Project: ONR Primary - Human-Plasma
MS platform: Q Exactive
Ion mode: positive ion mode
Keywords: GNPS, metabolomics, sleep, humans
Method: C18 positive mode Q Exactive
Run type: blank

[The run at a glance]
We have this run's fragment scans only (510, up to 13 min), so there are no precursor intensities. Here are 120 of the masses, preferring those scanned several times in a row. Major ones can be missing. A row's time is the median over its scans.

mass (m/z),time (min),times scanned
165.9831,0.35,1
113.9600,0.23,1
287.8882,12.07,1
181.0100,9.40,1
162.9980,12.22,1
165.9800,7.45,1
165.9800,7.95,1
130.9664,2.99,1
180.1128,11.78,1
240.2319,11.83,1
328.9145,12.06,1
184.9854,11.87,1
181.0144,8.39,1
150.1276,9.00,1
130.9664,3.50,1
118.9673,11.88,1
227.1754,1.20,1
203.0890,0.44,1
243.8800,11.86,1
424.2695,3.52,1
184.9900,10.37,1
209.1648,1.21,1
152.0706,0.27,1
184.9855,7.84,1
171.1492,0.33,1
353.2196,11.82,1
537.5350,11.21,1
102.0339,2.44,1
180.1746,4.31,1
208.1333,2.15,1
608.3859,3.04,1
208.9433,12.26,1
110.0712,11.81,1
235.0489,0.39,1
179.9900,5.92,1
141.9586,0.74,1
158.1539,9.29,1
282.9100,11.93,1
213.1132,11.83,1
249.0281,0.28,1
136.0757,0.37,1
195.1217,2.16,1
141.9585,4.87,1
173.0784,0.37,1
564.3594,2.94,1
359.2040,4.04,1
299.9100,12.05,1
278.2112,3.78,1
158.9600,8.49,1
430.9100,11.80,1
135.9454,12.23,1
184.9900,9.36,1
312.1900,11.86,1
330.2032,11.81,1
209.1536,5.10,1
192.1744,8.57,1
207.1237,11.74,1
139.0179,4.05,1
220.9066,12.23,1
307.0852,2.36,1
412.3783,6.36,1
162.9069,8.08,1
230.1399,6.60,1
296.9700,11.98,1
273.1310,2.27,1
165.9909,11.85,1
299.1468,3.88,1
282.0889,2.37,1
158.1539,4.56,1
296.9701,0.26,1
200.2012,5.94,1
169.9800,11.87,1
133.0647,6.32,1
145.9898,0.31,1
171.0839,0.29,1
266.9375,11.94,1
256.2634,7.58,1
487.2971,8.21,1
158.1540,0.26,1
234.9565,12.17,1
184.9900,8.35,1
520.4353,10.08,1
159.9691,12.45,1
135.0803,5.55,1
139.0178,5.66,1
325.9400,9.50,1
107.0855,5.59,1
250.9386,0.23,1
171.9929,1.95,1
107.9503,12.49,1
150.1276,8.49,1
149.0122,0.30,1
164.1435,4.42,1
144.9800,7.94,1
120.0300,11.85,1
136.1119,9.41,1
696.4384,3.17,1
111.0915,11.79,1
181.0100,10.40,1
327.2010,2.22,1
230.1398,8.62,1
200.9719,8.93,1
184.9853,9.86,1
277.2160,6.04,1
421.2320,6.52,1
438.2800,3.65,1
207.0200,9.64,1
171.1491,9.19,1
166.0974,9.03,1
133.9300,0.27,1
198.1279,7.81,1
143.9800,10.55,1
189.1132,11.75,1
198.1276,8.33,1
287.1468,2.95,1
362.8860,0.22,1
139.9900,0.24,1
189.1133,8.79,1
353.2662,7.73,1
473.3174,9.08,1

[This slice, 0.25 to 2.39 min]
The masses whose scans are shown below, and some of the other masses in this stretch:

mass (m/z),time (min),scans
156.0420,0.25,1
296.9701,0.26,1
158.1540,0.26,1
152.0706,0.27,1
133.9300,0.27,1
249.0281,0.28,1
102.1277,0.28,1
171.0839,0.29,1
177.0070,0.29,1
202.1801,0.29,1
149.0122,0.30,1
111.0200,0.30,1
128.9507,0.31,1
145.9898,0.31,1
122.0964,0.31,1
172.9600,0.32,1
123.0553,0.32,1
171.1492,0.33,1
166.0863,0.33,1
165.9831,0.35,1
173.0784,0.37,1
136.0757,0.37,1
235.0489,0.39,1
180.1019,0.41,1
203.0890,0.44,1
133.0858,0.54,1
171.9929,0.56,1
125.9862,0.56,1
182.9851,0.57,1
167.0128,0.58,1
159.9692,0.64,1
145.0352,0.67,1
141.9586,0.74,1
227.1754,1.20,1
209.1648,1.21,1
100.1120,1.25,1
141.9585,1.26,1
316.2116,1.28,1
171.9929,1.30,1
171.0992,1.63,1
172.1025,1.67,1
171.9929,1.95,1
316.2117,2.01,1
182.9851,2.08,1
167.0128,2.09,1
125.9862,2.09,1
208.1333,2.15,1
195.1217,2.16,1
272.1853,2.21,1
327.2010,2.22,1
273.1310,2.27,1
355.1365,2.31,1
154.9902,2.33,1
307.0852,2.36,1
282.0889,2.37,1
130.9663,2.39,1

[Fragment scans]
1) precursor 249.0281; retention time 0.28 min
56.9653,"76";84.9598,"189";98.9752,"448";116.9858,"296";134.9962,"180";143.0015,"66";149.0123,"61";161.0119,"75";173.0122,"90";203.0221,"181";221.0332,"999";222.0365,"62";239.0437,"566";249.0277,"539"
Likely calcium adduct ion: CaC7H13O7+.

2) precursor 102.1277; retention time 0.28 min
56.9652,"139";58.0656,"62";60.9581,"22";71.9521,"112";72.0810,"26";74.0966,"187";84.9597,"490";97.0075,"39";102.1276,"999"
Ion formula C6H16N+; adduct and structure open.

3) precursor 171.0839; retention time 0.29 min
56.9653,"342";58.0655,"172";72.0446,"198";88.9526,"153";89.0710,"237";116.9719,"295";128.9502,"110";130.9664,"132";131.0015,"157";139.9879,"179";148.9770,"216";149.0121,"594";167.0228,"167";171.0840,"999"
Unknown.

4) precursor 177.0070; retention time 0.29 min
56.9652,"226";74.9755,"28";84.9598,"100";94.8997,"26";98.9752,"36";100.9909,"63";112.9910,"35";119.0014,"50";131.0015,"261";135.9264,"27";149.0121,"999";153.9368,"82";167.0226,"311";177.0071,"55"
Likely calcium adduct ion: CaC4H9O5+.

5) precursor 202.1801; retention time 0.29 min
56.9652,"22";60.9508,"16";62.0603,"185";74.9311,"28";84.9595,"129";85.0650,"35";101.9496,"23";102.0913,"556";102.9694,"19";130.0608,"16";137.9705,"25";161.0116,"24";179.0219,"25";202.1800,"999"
[M+H]+ of C11H23NO2; best candidate, uncertain: 4-Hydroxy-1-(2-hydroxyethyl)-2,2,6,6-tetramethylpiperidine, CC1(C)CC(O)CC(C)(C)N1CCO. A better scan would help confirm this.
Fragment ions: 202.1800 C11H24NO2+ precursor; 102.0913 C5H12NO+; 85.0650 C5H9O+; 62.0603 C2H8NO+
Candidates for C11H23NO2 [M+H]+, with the chance of each: 4-Hydroxy-1-(2-hydroxyethyl)-2,2,6,6-tetramethylpiperidine, CC1(C)CC(O)CC(C)(C)N1CCO, p=65%; none of these, p=35%

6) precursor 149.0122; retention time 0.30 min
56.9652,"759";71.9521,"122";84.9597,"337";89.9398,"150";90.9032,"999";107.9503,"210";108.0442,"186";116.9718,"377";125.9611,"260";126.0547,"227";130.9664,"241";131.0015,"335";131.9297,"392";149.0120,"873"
Reads as inorganic or metal-containing ion.

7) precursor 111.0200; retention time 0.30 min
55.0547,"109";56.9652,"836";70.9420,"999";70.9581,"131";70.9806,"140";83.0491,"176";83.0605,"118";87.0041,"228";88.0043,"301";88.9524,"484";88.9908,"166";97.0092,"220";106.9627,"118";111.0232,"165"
Unknown.

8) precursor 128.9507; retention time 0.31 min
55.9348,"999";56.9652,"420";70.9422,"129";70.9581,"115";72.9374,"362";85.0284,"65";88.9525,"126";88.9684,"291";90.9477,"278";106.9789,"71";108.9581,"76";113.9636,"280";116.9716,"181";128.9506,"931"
Reads as inorganic or metal-containing ion.

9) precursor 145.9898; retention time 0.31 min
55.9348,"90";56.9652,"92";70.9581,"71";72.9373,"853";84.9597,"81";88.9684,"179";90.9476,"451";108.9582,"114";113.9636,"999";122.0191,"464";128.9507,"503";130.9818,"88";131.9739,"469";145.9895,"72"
Reads as inorganic or metal-containing ion.

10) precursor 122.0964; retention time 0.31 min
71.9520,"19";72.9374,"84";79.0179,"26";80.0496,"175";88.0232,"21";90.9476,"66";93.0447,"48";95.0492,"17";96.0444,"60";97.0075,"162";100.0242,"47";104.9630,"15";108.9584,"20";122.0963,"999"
Tentative composition C8H12N+.

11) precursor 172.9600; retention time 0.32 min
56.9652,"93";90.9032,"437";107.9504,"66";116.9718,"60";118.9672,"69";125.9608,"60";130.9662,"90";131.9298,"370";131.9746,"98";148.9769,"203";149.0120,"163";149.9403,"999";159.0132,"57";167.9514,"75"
Reads as inorganic or metal-containing ion.

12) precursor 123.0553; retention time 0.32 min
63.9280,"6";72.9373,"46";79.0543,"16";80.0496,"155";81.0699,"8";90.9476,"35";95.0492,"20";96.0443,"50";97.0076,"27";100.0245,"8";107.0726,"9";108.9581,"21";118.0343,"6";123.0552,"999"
[M+H]+ of C6H6N2O, probably Nicotinamide, NC(=O)c1cccnc1. Class: Pyridines and derivatives.
Fragment ions: 123.0552 C6H7N2O+ precursor; 96.0443 C5H6NO+ (loss of HCN); 80.0496 C5H6N+ (loss of HNCO)
Candidates for C6H6N2O [M+H]+, with the chance of each: Nicotinamide, NC(=O)c1cccnc1, p=85%; Isonicotinamide, NC(=O)c1ccncc1, p=5%; none of these, p=10%

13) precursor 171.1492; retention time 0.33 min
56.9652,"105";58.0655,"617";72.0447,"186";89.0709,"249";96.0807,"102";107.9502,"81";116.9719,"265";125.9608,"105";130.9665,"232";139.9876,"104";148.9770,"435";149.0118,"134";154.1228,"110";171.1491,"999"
C9H19N2O+; most likely C9H18N2O as [M+H]+. No structure assigned.

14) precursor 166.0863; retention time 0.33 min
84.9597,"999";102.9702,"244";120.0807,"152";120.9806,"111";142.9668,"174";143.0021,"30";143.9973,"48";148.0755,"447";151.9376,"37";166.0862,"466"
Tentative composition C9H12NO2+. Much of the strong signal is not assigned to this ion.

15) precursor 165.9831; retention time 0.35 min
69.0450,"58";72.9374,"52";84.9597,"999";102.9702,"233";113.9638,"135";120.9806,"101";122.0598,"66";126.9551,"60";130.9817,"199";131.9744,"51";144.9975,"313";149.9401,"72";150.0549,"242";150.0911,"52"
Reads as inorganic or metal-containing ion.

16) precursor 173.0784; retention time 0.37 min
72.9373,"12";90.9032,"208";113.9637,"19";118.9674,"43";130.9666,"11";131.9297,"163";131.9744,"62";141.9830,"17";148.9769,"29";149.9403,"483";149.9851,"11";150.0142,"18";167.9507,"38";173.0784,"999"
Reads as inorganic or metal-containing ion.

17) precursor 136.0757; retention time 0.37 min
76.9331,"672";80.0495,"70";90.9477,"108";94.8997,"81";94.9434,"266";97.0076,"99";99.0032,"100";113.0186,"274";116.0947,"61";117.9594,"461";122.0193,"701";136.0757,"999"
Ion formula C8H10NO+; adduct and structure open. A better scan would help confirm this.

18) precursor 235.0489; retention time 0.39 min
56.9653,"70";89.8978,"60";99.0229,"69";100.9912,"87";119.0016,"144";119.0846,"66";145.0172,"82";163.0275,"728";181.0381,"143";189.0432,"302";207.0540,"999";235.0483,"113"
Reads as metal adduct ion.

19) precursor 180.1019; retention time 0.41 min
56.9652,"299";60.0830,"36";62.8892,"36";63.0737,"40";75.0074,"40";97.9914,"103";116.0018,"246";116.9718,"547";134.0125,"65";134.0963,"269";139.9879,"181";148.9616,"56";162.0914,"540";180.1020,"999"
Ion formula C10H14NO2+; adduct and structure open.

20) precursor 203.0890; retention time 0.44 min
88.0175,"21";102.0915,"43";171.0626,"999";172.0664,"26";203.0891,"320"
Tentative composition C7H16NaO5+.
Fragment ions: 203.0891 C7H16NaO5+ precursor; 171.0626 C6H12NaO4+ (loss of CH4O)
Candidates for C7H16O5 [M+Na]+, with the chance of each: COC(CC(O)C(O)CO)OC (in silico), p=11%; none of these, p=89%

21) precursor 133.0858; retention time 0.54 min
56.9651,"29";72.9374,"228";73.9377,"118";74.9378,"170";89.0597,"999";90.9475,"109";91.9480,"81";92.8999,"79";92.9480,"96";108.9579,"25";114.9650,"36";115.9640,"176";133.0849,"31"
[M+H]+ of C6H12O3; best candidate, uncertain: Paraldehyde, CC1OC(C)OC(C)O1.
Fragment ions: 133.0849 C6H13O3+ precursor; 89.0597 C4H9O2+ (loss of C2H4O)
Candidates for C6H12O3 [M+H]+, with the chance of each: Paraldehyde, CC1OC(C)OC(C)O1, p=56%; 9-Crown-3, C1COCCOCCO1, p=19%; none of these, p=25%

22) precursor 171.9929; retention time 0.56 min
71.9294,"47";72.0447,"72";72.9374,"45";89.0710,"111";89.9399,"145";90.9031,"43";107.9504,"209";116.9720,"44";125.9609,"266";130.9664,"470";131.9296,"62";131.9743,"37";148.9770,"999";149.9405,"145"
Reads as inorganic or metal-containing ion.

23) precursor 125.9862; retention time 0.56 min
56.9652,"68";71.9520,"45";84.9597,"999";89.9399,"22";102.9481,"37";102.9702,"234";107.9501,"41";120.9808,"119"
Likely calcium adduct ion: CaC3H4NO2+.

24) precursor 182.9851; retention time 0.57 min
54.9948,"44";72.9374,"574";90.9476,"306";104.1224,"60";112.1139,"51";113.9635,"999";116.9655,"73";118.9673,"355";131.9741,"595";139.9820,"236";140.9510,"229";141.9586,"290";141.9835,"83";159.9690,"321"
Reads as inorganic or metal-containing ion.

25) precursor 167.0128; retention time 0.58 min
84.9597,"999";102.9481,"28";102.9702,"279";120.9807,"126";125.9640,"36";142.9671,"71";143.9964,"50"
Reads as inorganic or metal-containing ion.

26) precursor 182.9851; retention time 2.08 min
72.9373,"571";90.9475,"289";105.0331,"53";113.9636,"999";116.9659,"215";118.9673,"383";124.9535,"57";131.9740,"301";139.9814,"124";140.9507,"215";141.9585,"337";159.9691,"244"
Reads as inorganic or metal-containing ion.

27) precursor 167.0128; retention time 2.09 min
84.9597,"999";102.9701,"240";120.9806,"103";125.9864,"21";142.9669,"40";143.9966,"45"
Likely calcium adduct ion: CaC5H7N2O2+.

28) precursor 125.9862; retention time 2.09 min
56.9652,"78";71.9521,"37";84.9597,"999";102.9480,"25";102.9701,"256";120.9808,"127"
Likely calcium adduct ion: CaC3H4NO2+.

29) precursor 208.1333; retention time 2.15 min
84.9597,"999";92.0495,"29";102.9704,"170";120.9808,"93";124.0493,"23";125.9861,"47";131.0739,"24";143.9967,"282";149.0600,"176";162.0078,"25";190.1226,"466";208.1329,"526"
Ion formula C12H18NO2+; adduct and structure open. A better scan would help confirm this. Much of the strong signal is not assigned to this ion.

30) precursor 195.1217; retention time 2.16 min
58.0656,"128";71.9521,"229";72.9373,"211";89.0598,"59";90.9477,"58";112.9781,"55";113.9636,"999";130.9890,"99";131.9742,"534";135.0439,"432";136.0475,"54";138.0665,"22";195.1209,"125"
Tentative composition C11H16NO2+. What was isolated is the M+1 isotope of that ion.

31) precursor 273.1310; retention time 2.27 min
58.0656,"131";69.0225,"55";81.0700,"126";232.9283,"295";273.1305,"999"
Reads as inorganic or metal-containing ion. A better scan would help confirm this.

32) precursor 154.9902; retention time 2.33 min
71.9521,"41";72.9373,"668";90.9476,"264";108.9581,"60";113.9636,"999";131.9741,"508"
Reads as inorganic or metal-containing ion.

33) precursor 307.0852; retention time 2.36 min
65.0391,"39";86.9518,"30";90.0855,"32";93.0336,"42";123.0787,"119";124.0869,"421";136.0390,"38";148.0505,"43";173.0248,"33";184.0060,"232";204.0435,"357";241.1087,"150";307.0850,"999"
[M+H]+ of C13H14N4O3S, probably Cc1cc(C)nc(NS(=O)(=O)c2ccc(NC=O)cc2)n1. Class: Benzene and substituted derivatives.
Fragment ions: 307.0850 C13H15N4O3S+ precursor; 241.1087 C13H13N4O+ (loss of H2O2S); 204.0435 C6H10N3O3S+; 184.0060 C7H6NO3S+ (*S(=O)(=O)c1ccc(NC=O)cc1); 148.0505 C7H6N3O+; 136.0390 C7H6NO2+; 124.0869 C6H10N3+ (*Nc1nc(C)cc(C)n1); 123.0787 C6H9N3+•; 93.0336 C6H5O+; 65.0391 C5H5+
Candidates for C13H14N4O3S [M+H]+, with the chance of each: Cc1cc(C)nc(NS(=O)(=O)c2ccc(NC=O)cc2)n1, p=72%; none of these, p=28%

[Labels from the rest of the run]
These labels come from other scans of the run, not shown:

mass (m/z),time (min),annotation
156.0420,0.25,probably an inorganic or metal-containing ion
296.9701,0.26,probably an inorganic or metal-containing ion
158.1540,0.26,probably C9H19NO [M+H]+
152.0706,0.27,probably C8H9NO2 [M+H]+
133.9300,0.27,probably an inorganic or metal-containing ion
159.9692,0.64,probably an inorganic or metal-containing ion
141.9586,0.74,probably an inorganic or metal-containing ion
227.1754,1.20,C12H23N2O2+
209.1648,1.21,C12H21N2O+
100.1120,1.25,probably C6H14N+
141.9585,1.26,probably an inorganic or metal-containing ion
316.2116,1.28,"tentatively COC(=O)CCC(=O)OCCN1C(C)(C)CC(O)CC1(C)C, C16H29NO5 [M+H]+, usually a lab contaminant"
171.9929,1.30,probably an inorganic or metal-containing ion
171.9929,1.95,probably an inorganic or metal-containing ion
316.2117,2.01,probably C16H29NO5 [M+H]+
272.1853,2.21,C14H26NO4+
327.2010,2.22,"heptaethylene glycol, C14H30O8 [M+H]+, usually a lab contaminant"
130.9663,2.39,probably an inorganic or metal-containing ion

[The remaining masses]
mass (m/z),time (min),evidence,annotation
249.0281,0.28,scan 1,probably a calcium adduct ion
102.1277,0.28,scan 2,probably C6H16N+
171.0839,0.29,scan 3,not assigned
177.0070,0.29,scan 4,probably a calcium adduct ion
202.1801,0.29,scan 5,"tentatively 4-Hydroxy-1-(2-hydroxyethyl)-2,2,6,6-tetramethylpiperidine, C11H23NO2 [M+H]+, usually a lab contaminant"
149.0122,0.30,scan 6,probably an inorganic or metal-containing ion
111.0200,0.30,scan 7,not assigned
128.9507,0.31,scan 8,probably an inorganic or metal-containing ion
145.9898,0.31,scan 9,probably an inorganic or metal-containing ion
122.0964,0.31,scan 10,tentatively C8H12N+
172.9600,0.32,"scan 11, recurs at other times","probably an inorganic or metal-containing ion (perhaps background, or a peak's tail)"
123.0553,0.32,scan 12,"likely Nicotinamide, C6H6N2O [M+H]+"
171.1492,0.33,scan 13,probably C9H18N2O [M+H]+
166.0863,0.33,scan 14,tentatively C9H12NO2+ (the spectrum may be mixed)
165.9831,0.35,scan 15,probably an inorganic or metal-containing ion
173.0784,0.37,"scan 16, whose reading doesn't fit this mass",not assigned
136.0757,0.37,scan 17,probably C8H10NO+
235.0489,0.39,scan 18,probably a metal adduct ion
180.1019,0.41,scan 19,probably C10H14NO2+
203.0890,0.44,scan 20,tentatively C7H16NaO5+
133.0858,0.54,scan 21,"tentatively Paraldehyde, C6H12O3 [M+H]+"
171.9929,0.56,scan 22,probably an inorganic or metal-containing ion
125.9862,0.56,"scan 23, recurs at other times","probably a calcium adduct ion (perhaps background, or a peak's tail)"
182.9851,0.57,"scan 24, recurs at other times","probably an inorganic or metal-containing ion (perhaps background, or a peak's tail)"
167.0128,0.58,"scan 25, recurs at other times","probably an inorganic or metal-containing ion (perhaps background, or a peak's tail)"
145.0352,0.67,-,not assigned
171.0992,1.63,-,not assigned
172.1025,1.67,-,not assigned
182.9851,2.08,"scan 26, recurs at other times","probably an inorganic or metal-containing ion (perhaps background, or a peak's tail)"
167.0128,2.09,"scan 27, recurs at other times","probably a calcium adduct ion (perhaps background, or a peak's tail)"
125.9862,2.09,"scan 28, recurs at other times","probably a calcium adduct ion (perhaps background, or a peak's tail)"
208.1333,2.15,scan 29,probably C12H18NO2+ (the spectrum may be mixed)
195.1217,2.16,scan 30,perhaps an isotope peak of C11H16NO2+
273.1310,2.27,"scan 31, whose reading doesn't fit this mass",not assigned
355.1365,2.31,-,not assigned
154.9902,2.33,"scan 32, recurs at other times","probably an inorganic or metal-containing ion (perhaps background, or a peak's tail)"
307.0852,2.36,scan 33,"likely Cc1cc(C)nc(NS(=O)(=O)c2ccc(NC=O)cc2)n1, C13H14N4O3S [M+H]+"
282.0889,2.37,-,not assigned